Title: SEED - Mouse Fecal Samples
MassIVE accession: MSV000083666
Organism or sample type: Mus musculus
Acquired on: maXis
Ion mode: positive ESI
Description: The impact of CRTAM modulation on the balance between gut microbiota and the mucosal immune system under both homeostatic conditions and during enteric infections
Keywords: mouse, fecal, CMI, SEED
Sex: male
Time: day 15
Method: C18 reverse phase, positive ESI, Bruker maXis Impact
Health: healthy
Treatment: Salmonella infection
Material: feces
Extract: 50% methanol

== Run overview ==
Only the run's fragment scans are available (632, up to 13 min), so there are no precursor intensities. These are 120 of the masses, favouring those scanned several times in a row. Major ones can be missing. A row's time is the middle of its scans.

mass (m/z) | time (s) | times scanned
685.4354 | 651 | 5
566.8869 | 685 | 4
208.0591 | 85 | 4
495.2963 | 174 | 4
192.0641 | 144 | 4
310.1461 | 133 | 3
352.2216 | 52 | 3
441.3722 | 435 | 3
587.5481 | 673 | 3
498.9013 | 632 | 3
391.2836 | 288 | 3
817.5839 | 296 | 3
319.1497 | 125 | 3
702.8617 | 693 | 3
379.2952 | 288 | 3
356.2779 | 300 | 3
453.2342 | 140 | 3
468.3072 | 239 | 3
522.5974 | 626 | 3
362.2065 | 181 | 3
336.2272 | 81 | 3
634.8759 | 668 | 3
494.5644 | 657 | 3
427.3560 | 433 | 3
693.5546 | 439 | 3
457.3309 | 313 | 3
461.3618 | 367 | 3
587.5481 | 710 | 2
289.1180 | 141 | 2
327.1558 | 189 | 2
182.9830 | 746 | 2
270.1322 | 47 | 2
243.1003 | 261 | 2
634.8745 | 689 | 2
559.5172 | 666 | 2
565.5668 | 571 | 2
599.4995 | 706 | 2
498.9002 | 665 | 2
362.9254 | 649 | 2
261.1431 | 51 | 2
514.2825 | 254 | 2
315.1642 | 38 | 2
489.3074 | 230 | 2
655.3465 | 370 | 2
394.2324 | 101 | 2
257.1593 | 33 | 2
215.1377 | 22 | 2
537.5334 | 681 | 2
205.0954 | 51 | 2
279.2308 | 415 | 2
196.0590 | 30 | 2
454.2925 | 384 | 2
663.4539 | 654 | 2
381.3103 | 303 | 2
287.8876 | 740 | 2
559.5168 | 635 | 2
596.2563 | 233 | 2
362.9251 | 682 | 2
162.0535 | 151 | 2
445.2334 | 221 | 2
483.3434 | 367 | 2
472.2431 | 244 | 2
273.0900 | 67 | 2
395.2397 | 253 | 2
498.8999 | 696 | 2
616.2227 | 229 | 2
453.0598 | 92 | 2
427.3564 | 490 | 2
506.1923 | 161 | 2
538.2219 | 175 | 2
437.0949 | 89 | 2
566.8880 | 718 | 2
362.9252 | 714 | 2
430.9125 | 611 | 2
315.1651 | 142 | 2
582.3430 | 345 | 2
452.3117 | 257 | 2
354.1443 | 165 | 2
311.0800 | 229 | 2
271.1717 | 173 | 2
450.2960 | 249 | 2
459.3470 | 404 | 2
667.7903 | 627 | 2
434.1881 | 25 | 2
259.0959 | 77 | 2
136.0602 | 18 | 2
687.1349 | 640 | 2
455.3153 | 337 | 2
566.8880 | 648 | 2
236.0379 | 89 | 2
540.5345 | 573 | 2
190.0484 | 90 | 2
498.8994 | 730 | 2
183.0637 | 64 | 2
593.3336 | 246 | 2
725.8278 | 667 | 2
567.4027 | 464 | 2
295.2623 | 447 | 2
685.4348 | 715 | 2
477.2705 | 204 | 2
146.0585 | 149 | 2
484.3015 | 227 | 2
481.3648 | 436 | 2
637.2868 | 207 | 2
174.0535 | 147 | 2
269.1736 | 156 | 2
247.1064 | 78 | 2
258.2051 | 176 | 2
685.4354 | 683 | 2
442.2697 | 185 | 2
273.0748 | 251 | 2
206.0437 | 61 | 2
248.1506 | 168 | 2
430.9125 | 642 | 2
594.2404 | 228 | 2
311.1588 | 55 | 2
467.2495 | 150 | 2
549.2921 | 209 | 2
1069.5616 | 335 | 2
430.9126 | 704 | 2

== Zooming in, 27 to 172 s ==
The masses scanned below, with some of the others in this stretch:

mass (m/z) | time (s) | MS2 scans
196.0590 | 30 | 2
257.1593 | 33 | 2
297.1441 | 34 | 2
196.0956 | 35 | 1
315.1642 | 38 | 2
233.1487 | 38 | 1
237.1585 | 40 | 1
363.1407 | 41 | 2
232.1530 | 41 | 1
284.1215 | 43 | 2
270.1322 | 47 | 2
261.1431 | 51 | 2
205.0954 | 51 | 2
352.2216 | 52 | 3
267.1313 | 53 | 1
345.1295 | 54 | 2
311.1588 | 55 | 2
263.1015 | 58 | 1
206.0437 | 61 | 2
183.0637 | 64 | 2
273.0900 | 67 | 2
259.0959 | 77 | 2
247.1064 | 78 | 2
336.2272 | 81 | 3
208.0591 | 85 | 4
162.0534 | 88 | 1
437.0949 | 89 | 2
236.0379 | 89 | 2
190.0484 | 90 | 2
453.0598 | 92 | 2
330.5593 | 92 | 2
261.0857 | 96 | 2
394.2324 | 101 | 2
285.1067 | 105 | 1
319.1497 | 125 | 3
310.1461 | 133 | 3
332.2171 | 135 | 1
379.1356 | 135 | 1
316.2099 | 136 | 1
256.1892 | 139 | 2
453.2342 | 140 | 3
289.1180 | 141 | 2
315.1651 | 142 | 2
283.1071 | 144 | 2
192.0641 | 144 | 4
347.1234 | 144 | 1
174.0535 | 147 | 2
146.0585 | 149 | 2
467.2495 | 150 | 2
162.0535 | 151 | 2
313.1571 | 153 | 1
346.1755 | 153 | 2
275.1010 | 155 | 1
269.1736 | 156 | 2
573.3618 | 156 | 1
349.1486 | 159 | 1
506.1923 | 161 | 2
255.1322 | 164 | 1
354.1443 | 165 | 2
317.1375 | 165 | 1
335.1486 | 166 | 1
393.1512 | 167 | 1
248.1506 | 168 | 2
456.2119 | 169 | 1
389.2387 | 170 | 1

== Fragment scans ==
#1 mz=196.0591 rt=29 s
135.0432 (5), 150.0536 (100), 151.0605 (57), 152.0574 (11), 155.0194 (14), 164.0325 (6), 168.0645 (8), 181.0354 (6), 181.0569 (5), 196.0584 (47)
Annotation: Ion C9H10NO4+; neutral C9H9NO4, RDBE 6; structure open.
Peak assignments: 135.0432 C8H7O2+; 150.0536 C8H8NO2+; 164.0325 C8H6NO3+; 168.0645 C8H10NO3+; 196.0584 C9H10NO4+ precursor

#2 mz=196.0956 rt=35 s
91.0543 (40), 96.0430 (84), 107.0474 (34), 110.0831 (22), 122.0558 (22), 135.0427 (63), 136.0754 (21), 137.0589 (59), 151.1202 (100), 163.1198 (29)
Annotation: Ion C10H14NO3+, likely [M+H]+ of C10H13NO3; structure open. Estimated probability 0.71.
Peak assignments: 91.0543 C7H7+; 96.0430 C5H6NO+; 107.0474 C7H7O+; 135.0427 C8H7O2+; 136.0754 C8H10NO+; 137.0589 C8H9O2+

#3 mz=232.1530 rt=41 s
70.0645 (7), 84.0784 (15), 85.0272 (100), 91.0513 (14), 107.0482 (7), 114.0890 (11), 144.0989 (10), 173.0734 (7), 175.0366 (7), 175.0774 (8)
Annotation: The ion is C11H22NO4+. Estimated probability 0.99.
Peak assignments: 70.0645 C4H8N+; 84.0784 C5H10N+; 85.0272 C4H5O2+; 107.0482 C7H7O+; 114.0890 C6H12NO+; 144.0989 C7H14NO2+

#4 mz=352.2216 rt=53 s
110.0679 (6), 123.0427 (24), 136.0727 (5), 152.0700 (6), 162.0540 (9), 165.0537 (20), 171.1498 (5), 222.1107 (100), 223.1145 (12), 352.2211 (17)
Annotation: Ion C18H30N3O4+, likely [M+H]+ of C18H29N3O4; structure open. Estimated probability 0.91. Likely class: Phenols.
Peak assignments: 123.0427 C7H7O2+; 136.0727 C8H10NO+; 152.0700 C8H10NO2+; 162.0540 C9H8NO2+; 165.0537 C9H9O3+; 222.1107 C12H16NO3+; 352.2211 C18H30N3O4+ precursor
Candidates for C18H29N3O4 [M+H]+, with the chance of each: CC(=O)NCCCCNCCCNC(=O)CCc1ccc(O)c(O)c1 (in silico) 0.15; CC(=O)NCCCNCCCCNC(=O)CCc1ccc(O)c(O)c1 (in silico) 0.06; something else 0.79

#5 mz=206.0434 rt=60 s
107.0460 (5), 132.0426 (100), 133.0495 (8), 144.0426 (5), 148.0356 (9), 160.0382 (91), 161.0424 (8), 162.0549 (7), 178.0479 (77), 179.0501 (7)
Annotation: xanthurenic acid, C10H7NO4, [M+H]+, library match (level 2). SMILES O=C(O)c1cc(O)c2cccc(O)c2n1.
Peak assignments: 132.0426 C8H6NO+; 160.0382 C9H6NO2+; 178.0479 C9H8NO3+

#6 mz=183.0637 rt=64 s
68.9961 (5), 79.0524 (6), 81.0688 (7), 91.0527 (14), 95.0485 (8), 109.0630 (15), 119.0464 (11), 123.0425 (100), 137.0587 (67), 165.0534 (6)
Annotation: Ion C9H11O4+, likely [M+H]+ of C9H10O4; structure open. Estimated probability 1.00. Likely class: Phenylpropanoic acids.
Peak assignments: 68.9961 C3HO2+; 79.0524 C6H7+; 81.0688 C6H9+; 91.0527 C7H7+; 95.0485 C6H7O+; 109.0630 C7H9O+; 119.0464 C8H7O+; 123.0425 C7H7O2+; 137.0587 C8H9O2+; 165.0534 C9H9O3+
Candidates for C9H10O4 [M+H]+, with the chance of each: 3,5-Dihydroxyphenylpropionoic acid, O=C(O)CCc1cc(O)cc(O)c1 0.29; O=C(O)CCC1=CC(=O)C(O)C=C1 (in silico) 0.03; Hydroxyphenyllactic acid, O=C(O)C(O)Cc1ccc(O)cc1 0.03; something else 0.65

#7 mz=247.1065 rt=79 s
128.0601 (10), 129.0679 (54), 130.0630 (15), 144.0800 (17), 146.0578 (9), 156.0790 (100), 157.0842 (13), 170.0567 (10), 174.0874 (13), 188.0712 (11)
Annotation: Ion C13H15N2O3+, likely [M+H]+ of C13H14N2O3; structure open. Estimated probability 0.96.
Peak assignments: 129.0679 C10H9+; 130.0630 C9H8N+; 144.0800 C10H10N+; 146.0578 C9H8NO+; 156.0790 C11H10N+; 170.0567 C11H8NO+
Candidates for C13H14N2O3 [M+H]+, with the chance of each: O=C(O)C1Cc2c([nH]c3ccccc23)C(CO)N1 0.38; 3-(2-acetyl-1H-indol-3-yl)-2-aminopropanoic acid, CC(=O)c1[nH]c2ccccc2c1CC(N)C(=O)O 0.04; 3-(3-acetylindol-3-yl)-2-aminopropanoic acid, CC(=O)C1(CC(N)C(=O)O)C=Nc2ccccc21 0.03; something else 0.55

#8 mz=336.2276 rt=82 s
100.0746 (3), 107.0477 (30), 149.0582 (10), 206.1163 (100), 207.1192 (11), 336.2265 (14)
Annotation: Ion C18H30N3O3+, likely [M+H]+ of C18H29N3O3; structure open. Estimated probability 0.99. Likely class: Phenols.
Peak assignments: 107.0477 C7H7O+; 149.0582 C9H9O2+; 206.1163 C12H16NO2+; 336.2265 C18H30N3O3+ precursor
Candidates for C18H29N3O3 [M+H]+, with the chance of each: CC(=O)NCCCCNCCCNC(=O)CCc1ccc(O)cc1 (in silico) 0.22; something else 0.78

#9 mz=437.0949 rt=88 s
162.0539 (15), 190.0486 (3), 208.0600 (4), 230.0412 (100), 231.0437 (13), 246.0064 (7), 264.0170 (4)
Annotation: Tentative composition C20H18N2NaO8+. Estimated probability 0.87.
Peak assignments: 162.0539 C9H8NO2+

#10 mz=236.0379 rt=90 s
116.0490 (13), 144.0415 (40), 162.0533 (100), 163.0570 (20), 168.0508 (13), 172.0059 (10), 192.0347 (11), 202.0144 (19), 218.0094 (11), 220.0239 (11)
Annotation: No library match. Ranked ion formulas (unconfirmed): C11H10NO3S+ 0.24. Small ions: 116.0490 C8H6N+.

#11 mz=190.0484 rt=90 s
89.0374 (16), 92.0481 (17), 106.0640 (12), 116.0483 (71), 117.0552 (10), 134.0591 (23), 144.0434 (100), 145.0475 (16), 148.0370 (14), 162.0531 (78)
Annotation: The ion is C10H8NO3+. Estimated probability 1.00.
Peak assignments: 89.0374 C7H5+; 92.0481 C6H6N+; 106.0640 C7H8N+; 116.0483 C8H6N+; 134.0591 C8H8NO+; 144.0434 C9H6NO+; 148.0370 C8H6NO2+; 162.0531 C9H8NO2+

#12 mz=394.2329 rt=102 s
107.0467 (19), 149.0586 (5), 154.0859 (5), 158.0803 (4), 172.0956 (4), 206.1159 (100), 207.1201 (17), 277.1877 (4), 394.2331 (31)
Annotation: Ion C20H32N3O5+, likely [M+H]+ of C20H31N3O5; structure open. Estimated probability 0.95.
Peak assignments: 149.0586 C9H9O2+; 154.0859 C8H12NO2+; 206.1159 C12H16NO2+; 394.2331 C20H32N3O5+ precursor
Candidates for C20H31N3O5 [M+H]+, with the chance of each: O=C(O)CCC(=O)NCCCCNCCCNC(=O)CCc1ccc(O)cc1 (in silico) 0.23; something else 0.77

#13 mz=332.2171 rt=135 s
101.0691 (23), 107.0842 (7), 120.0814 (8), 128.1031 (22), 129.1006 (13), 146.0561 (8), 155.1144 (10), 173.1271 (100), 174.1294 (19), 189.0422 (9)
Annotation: Ion C15H30N3O5+, likely [M+H]+ of C15H29N3O5; structure open. Estimated probability 0.93.
Peak assignments: 101.0691 C4H9N2O+; 107.0842 C8H11+; 129.1006 C6H13N2O+; 173.1271 C8H17N2O2+

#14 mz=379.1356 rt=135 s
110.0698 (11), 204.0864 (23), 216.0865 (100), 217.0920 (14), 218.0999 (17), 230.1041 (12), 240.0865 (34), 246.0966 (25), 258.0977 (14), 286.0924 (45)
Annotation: Ion C15H19N6O6+, likely [M+H]+ of C15H18N6O6; structure open. Estimated probability 0.88.
Peak assignments: 110.0698 C5H8N3+; 258.0977 C12H12N5O2+; 286.0924 C13H12N5O3+
Candidates for C15H18N6O6 [M+H]+, with the chance of each: COC(=O)NC(C(=O)O)C(O)Cc1c(C)nc2n(C)c3nc[nH]c3c(=O)n12 (in silico) 0.22; something else 0.78

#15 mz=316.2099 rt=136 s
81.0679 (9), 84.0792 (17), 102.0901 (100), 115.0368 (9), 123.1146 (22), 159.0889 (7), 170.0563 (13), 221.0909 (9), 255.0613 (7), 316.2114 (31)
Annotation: Ion C16H30NO5+, likely [M+H]+ of C16H29NO5; structure open. Estimated probability 0.92. Likely class: Fatty Acyls.
Peak assignments: 81.0679 C6H9+; 84.0792 C5H10N+; 102.0901 C5H12NO+; 115.0368 C5H7O3+; 123.1146 C9H15+; 316.2114 C16H30NO5+ precursor
Candidates for C16H29NO5 [M+H]+, with the chance of each: COC(=O)CCC(=O)OCCN1C(C)(C)CC(O)CC1(C)C 0.10; CC1(C)CC(OC(=O)CCCC(=O)O)CC(C)(C)N1CCO (in silico) 0.04; COC(=O)CCC(=O)OC1CC(C)(C)N(CCO)C(C)(C)C1 (in silico) 0.04; something else 0.82

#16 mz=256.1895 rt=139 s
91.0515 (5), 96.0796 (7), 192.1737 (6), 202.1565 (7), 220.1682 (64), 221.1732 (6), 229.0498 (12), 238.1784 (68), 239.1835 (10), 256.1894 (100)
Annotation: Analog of delta-Undecalactone (CCCCCCC1CCCC(=O)O1); mass difference +71.0371, +C3H5NO. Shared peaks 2, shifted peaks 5. Ion C14H26NO3+, neutral C14H25NO3. The link is tentative.
Peak assignments: 220.1682 C14H22NO+; 238.1784 C14H24NO2+; 256.1894 C14H26NO3+ precursor

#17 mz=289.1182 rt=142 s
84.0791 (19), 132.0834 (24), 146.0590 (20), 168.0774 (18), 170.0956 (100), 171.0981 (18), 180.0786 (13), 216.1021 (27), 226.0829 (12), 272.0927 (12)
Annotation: Ion C15H17N2O4+, likely [M+H]+ of C15H16N2O4; structure open. Estimated probability 0.94.
Peak assignments: 84.0791 C5H10N+; 146.0590 C9H8NO+; 168.0774 C12H10N+; 170.0956 C12H12N+; 180.0786 C13H10N+; 226.0829 C14H12NO2+
Candidates for C15H16N2O4 [M+H]+, with the chance of each: O=C(O)CCC1NC(C(=O)O)Cc2c1[nH]c1ccccc21 0.49; O=C(O)CCC1(C(=O)O)NCCc2c1[nH]c1ccccc21 0.09; something else 0.42

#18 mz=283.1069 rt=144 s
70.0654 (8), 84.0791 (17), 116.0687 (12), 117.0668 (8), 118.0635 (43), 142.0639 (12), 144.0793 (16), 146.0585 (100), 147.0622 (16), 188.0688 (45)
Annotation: The ion is C16H15N2O3+. Estimated probability 0.94.
Peak assignments: 70.0654 C4H8N+; 118.0635 C8H8N+; 142.0639 C10H8N+; 144.0793 C10H10N+; 146.0585 C9H8NO+; 188.0688 C11H10NO2+
Candidates for C16H15N2O3 [M]+, with the chance of each: O=C(O)C(Cc1c[nH]c2ccccc12)[n+]1cccc(O)c1 (in silico) 0.23; something else 0.77

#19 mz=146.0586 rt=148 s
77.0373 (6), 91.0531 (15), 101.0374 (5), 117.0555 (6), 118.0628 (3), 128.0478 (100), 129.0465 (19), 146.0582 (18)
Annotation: The ion is C9H8NO+. Estimated probability 1.00.
Peak assignments: 77.0373 C6H5+; 91.0531 C7H7+; 101.0374 C8H5+; 128.0478 C9H6N+; 146.0582 C9H8NO+ precursor

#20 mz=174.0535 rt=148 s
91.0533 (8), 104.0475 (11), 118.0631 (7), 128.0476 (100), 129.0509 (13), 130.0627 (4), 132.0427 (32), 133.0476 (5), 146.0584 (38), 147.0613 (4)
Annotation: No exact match. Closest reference: (2-oxo-2,3-dihydro-1H-indol-3-yl)acetic acid, O=C(O)CC1C(O)=Nc2ccccc21 ([M+H]+ 192.0655), shifted by -18.0106 (-H2O). (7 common, 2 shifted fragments) That gives C10H8NO2+. Probably water lost: an anhydro form, or an in-source dehydration ion of the same compound; the site is not known. The formula is firmer than the structure.
Peak assignments: 91.0533 C7H7+; 104.0475 C7H6N+; 118.0631 C8H8N+; 128.0476 C9H6N+; 132.0427 C8H6NO+; 146.0584 C9H8NO+

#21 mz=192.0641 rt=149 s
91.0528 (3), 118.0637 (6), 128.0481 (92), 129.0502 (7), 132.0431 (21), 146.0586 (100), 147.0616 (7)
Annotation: C10H9NO3, seen as [M+H]+. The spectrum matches (2-oxo-2,3-dihydro-1H-indol-3-yl)acetic acid, O=C(O)CC1C(O)=Nc2ccccc21 (MSI level 2). Compound class: Indoles and derivatives.
Peak assignments: 91.0528 C7H7+ benzyl/tropylium; 118.0637 C8H8N+; 128.0481 C9H6N+; 132.0431 C8H6NO+; 146.0586 C9H8NO+

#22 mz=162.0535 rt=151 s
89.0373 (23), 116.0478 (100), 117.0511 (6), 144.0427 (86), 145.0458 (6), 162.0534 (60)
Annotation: Ion C9H8NO2+, likely [M+H]+ of C9H7NO2; structure open. Estimated probability 0.99.
Peak assignments: 89.0373 C7H5+; 116.0478 C8H6N+; 144.0427 C9H6NO+; 162.0534 C9H8NO2+ precursor
Candidates for C9H7NO2 [M+H]+, with the chance of each: 2,4-Quinolinediol, Oc1cc(O)c2ccccc2n1 0.21; 2,8-Quinolinediol, O=c1ccc2cccc(O)c2[nH]1 0.06; quinoline-2,6-diol, Oc1ccc2nc(O)ccc2c1 0.04; 7-hydroxy-1H-quinolin-2-one, O=c1ccc2ccc(O)cc2[nH]1 0.04; something else 0.65

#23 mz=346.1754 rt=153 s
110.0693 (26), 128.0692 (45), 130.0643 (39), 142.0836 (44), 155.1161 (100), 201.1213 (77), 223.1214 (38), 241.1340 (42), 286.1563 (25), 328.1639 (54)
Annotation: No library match. Ranked ion formulas (unconfirmed): C18H24N3O4+ 0.81. If right, neutral C18H23N3O4, [M+H]+. Assuming C18H24N3O4+: assigned product ions: 328.1639 C18H22N3O3+, 223.1214 C15H15N2+, 201.1213 C9H17N2O3+, 155.1161 C8H15N2O+, 142.0836 C7H12NO2+, 130.0643 C9H8N+, 128.0692 C6H10NO2+, 110.0693 C5H8N3+. Neutral losses: H2O to 328.1639.

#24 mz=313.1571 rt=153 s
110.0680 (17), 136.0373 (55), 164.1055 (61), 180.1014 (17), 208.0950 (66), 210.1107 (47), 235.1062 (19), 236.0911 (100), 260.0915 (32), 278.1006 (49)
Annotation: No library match. No confident formula.

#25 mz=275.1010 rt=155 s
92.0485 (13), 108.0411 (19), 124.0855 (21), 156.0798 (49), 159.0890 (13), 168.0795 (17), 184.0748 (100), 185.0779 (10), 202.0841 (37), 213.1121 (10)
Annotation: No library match. Ranked ion formulas (unconfirmed): C14H15N2O4+ 0.68. If right, neutral C14H14N2O4, [M+H]+. Assuming C14H15N2O4+: assigned ions: 202.0841 C12H12NO2+, 184.0748 C12H10NO+, 168.0795 C12H10N+, 159.0890 C10H11N2+, 156.0798 C11H10N+, 92.0485 C6H6N+.

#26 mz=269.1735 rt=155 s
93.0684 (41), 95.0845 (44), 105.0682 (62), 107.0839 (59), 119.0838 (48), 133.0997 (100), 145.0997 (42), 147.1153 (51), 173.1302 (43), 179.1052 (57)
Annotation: The ion is C15H25O4+. Estimated probability 1.00.
Peak assignments: 93.0684 C7H9+; 95.0845 C7H11+; 105.0682 C8H9+; 107.0839 C8H11+; 119.0838 C9H11+; 133.0997 C10H13+; 145.0997 C11H13+; 147.1153 C11H15+; 173.1302 C13H17+; 179.1052 C11H15O2+

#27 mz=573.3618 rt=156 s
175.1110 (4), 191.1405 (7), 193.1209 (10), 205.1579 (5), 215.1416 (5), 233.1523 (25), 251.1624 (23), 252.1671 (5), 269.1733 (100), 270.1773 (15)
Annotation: The ion is C30H53O10+. Estimated probability 0.95.
Peak assignments: 191.1405 C13H19O+; 193.1209 C12H17O2+; 205.1579 C14H21O+; 215.1416 C15H19O+; 233.1523 C15H21O2+; 251.1624 C15H23O3+; 269.1733 C15H25O4+

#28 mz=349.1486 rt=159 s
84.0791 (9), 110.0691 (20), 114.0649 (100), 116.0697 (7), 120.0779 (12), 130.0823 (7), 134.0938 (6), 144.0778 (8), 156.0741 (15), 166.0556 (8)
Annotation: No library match. Ranked ion formulas (unconfirmed): C16H21N4O5+ 0.21. Small ions: 116.0697 C5H10NO2+, 84.0791 C5H10N+.

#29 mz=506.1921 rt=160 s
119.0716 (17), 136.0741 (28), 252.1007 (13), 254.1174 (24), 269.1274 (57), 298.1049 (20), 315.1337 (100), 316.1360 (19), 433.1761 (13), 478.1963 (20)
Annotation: Ion C27H28N3O7+, likely [M+H]+ of C27H27N3O7; structure open. Estimated probability 0.99. Likely class: Carboxylic acids and derivatives.
Peak assignments: 136.0741 C8H10NO+; 252.1007 C16H14NO2+; 254.1174 C16H16NO2+; 298.1049 C17H16NO4+; 478.1963 C26H28N3O6+
Candidates for C27H27N3O7 [M+H]+, with the chance of each: NC1Cc2ccc(O)c(c2)Oc2ccc(cc2)CC(C(=O)O)NC(=O)C(Cc2ccc(O)cc2)NC1=O (in silico) 0.14; NC1Cc2ccc(cc2)Oc2cc(ccc2O)CC(C(=O)O)N=C(O)C(Cc2ccc(O)cc2)N=C1O (in silico) 0.03; something else 0.83

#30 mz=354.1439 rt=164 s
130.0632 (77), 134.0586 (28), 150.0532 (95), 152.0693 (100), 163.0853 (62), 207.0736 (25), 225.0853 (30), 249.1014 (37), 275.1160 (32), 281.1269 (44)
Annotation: Ion C19H20N3O4+, likely [M+H]+ of C19H19N3O4; structure open. Estimated probability 0.86.
Peak assignments: 130.0632 C9H8N+; 134.0586 C8H8NO+; 150.0532 C8H8NO2+; 152.0693 C8H10NO2+; 163.0853 C9H11N2O+; 207.0736 C10H11N2O3+; 225.0853 C10H13N2O4+; 249.1014 C16H13N2O+; 275.1160 C18H15N2O+; 281.1269 C17H17N2O2+
Candidates for C19H19N3O4 [M+H]+, with the chance of each: Cc1ncc(CO)c(C2NC(C(=O)O)Cc3c2[nH]c2ccccc32)c1O 0.46; Cc1ncc(CO)c(C=NC(Cc2c[nH]c3ccccc23)C(=O)O)c1O 0.09; O=C(O)C1=CC(=CC=NC(Cc2c[nH]c3ccccc23)C(=O)O)CCN1 0.03; something else 0.42

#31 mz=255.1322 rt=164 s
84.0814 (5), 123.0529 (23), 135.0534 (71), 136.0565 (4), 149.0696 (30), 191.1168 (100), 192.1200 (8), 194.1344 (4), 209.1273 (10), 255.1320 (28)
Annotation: Tentative composition C12H19N2O4+. Estimated probability 0.68.
Peak assignments: 84.0814 C5H10N+; 123.0529 C6H7N2O+; 135.0534 C7H7N2O+; 149.0696 C8H9N2O+; 191.1168 C11H15N2O+; 209.1273 C11H17N2O2+; 255.1320 C12H19N2O4+ precursor

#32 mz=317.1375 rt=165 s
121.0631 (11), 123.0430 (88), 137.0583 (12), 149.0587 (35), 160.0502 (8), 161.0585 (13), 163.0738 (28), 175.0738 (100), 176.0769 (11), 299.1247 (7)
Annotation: The ion is C18H21O5+. Estimated probability 0.98.
Peak assignments: 121.0631 C8H9O+; 123.0430 C7H7O2+; 137.0583 C8H9O2+; 149.0587 C9H9O2+; 161.0585 C10H9O2+; 163.0738 C10H11O2+; 175.0738 C11H11O2+; 299.1247 C18H19O4+

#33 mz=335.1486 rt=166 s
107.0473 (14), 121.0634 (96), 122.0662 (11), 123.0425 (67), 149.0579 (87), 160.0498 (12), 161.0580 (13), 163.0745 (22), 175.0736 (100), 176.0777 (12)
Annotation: Ion C18H23O6+, likely [M+H]+ of C18H22O6; structure open. Estimated probability 0.90.
Peak assignments: 107.0473 C7H7O+; 121.0634 C8H9O+; 123.0425 C7H7O2+; 149.0579 C9H9O2+; 161.0580 C10H9O2+; 163.0745 C10H11O2+; 175.0736 C11H11O2+

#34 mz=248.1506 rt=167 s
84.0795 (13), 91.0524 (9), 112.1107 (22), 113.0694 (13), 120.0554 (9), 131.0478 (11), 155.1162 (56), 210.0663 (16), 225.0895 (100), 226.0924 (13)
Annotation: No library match. No confident formula. Small ions: 112.1107 C7H14N+, 84.0795 C5H10N+.

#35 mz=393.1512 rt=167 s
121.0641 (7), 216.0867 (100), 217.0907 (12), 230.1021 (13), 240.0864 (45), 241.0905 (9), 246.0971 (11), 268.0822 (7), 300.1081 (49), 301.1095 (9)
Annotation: [M+H]+ of C16H20N6O6; best candidate, uncertain: COC(=O)NC(C(=O)OC)C(O)Cc1c(C)nc2n(C)c3nc[nH]c3c(=O)n12. Estimated probability 0.65.
Peak assignments: 121.0641 C8H9O+; 216.0867 C10H10N5O+; 268.0822 C13H10N5O2+; 300.1081 C14H14N5O3+
Candidates for C16H20N6O6 [M+H]+, with the chance of each: COC(=O)NC(C(=O)OC)C(O)Cc1c(C)nc2n(C)c3nc[nH]c3c(=O)n12 0.65; COC(=O)NC(CC(O)c1c(C)nc2n(C)c3nc[nH]c3c(=O)n12)C(=O)OC (in silico) 0.03; something else 0.32

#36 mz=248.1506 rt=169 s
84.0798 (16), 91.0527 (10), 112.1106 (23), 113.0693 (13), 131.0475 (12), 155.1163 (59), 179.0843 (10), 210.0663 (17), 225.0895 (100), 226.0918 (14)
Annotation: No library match. No confident formula. Small ions: 112.1106 C7H14N+, 84.0798 C5H10N+.

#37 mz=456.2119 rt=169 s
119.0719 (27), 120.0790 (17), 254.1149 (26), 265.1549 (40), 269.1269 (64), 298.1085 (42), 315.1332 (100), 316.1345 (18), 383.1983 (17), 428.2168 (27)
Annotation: Tentatively Renieramide, CC(C)CC1NC(=O)C(N)Cc2ccc(O)c(c2)Oc2ccc(cc2)CC(C(=O)O)NC1=O or a related isomer (C24H29N3O6, [M+H]+). Estimated probability 0.51. Likely class: Carboxylic acids and derivatives.
Peak assignments: 120.0790 C8H10N+; 254.1149 C16H16NO2+; 265.1549 C19H21O+; 428.2168 C23H30N3O5+
Candidates for C24H29N3O6 [M+H]+, with the chance of each: Renieramide, CC(C)CC1NC(=O)C(N)Cc2ccc(O)c(c2)Oc2ccc(cc2)CC(C(=O)O)NC1=O 0.35; CCC(C)C1NC(=O)C(N)Cc2ccc(O)c(c2)Oc2ccc(cc2)CC(C(=O)O)NC1=O (in silico) 0.07; something else 0.58

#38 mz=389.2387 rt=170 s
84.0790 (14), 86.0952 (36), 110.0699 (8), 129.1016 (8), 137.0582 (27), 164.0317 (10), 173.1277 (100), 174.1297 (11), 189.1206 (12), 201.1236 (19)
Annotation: Tentative composition C17H33N4O6+. Estimated probability 0.69.
Peak assignments: 84.0790 C5H10N+; 86.0952 C5H12N+; 110.0699 C5H8N3+; 129.1016 C6H13N2O+; 137.0582 C8H9O2+; 164.0317 C8H6NO3+; 173.1277 C8H17N2O2+; 189.1206 C8H17N2O3+

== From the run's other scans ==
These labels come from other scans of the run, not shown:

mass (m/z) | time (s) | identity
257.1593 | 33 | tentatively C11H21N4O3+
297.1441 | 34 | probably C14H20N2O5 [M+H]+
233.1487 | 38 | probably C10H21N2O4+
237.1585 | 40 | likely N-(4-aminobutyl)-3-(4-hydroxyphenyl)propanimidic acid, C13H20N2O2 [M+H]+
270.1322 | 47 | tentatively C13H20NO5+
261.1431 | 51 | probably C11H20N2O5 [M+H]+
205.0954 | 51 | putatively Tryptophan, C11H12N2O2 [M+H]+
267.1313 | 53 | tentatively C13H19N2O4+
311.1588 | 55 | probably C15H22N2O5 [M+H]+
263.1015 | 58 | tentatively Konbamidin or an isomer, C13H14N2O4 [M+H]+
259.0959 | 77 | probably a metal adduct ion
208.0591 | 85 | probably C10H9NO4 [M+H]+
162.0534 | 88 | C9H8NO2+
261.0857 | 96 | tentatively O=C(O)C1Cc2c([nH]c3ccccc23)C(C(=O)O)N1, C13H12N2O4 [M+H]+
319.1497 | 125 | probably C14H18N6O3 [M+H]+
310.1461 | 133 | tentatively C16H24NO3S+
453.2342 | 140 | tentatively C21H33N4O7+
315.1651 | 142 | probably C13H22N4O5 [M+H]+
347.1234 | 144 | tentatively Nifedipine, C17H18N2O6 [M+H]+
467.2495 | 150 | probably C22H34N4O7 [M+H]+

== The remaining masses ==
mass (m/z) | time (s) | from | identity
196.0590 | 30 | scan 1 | C9H10NO4+
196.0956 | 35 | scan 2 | probably C10H13NO3 [M+H]+
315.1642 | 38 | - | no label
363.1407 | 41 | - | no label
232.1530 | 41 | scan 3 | C11H22NO4+
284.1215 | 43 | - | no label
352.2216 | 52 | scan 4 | probably C18H29N3O4 [M+H]+
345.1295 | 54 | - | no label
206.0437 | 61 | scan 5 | putatively xanthurenic acid, C10H7NO4 [M+H]+
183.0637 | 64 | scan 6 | probably C9H10O4 [M+H]+
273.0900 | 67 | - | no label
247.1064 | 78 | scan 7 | probably C13H14N2O3 [M+H]+
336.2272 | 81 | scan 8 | probably C18H29N3O3 [M+H]+
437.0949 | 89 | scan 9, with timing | probably [2M+Na]+ of the molecule that gives 208.0591 (C10H9NO4)
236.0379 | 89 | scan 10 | no label
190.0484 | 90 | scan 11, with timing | probably [M+H-H2O]+ of the molecule that gives 208.0591 (C10H9NO4)
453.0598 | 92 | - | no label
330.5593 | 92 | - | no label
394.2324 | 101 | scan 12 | probably C20H31N3O5 [M+H]+
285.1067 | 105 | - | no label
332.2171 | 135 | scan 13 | probably C15H29N3O5 [M+H]+
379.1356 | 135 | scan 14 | probably C15H18N6O6 [M+H]+
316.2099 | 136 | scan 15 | probably C16H29NO5 [M+H]+
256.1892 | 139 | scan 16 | C14H26NO3+
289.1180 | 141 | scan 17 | probably C15H16N2O4 [M+H]+
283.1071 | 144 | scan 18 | C16H15N2O3+
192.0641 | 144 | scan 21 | putatively (2-oxo-2,3-dihydro-1H-indol-3-yl)acetic acid, C10H9NO3 [M+H]+
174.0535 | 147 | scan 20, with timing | probably [M+H-H2O]+ of the molecule that gives 192.0641 (putatively (2-oxo-2,3-dihydro-1H-indol-3-yl)acetic acid)
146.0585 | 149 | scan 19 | C9H8NO+
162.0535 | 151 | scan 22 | probably C9H7NO2 [M+H]+
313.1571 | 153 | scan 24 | no label
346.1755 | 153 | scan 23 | no label
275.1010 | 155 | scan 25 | no label
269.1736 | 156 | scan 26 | C15H25O4+
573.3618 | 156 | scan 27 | C30H53O10+
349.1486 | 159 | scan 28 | no label
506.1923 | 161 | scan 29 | probably C27H27N3O7 [M+H]+
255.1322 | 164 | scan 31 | tentatively C12H19N2O4+
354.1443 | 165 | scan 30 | probably C19H19N3O4 [M+H]+
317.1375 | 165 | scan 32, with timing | probably [M+H-H2O]+ of the molecule that gives 335.1486 (C18H22O6)
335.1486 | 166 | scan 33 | probably C18H22O6 [M+H]+
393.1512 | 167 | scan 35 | tentatively COC(=O)NC(C(=O)OC)C(O)Cc1c(C)nc2n(C)c3nc[nH]c3c(=O)n12, C16H20N6O6 [M+H]+
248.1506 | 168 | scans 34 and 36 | no label
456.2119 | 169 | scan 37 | tentatively Renieramide or an isomer, C24H29N3O6 [M+H]+
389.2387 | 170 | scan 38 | tentatively C17H33N4O6+

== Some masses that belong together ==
- At 85 s, 3 masses probably come from one molecule, C10H9NO4: 208.0591 [M+H]+, 190.0484 [M+H-H2O]+ and 437.0949 [2M+Na]+.
- At 144 s, 2 masses probably come from one molecule, putatively (2-oxo-2,3-dihydro-1H-indol-3-yl)acetic acid (C10H9NO3): 192.0641 [M+H]+ and 174.0535 [M+H-H2O]+.
- At 166 s, 2 masses probably come from one molecule, C18H22O6: 335.1486 [M+H]+ and 317.1375 [M+H-H2O]+.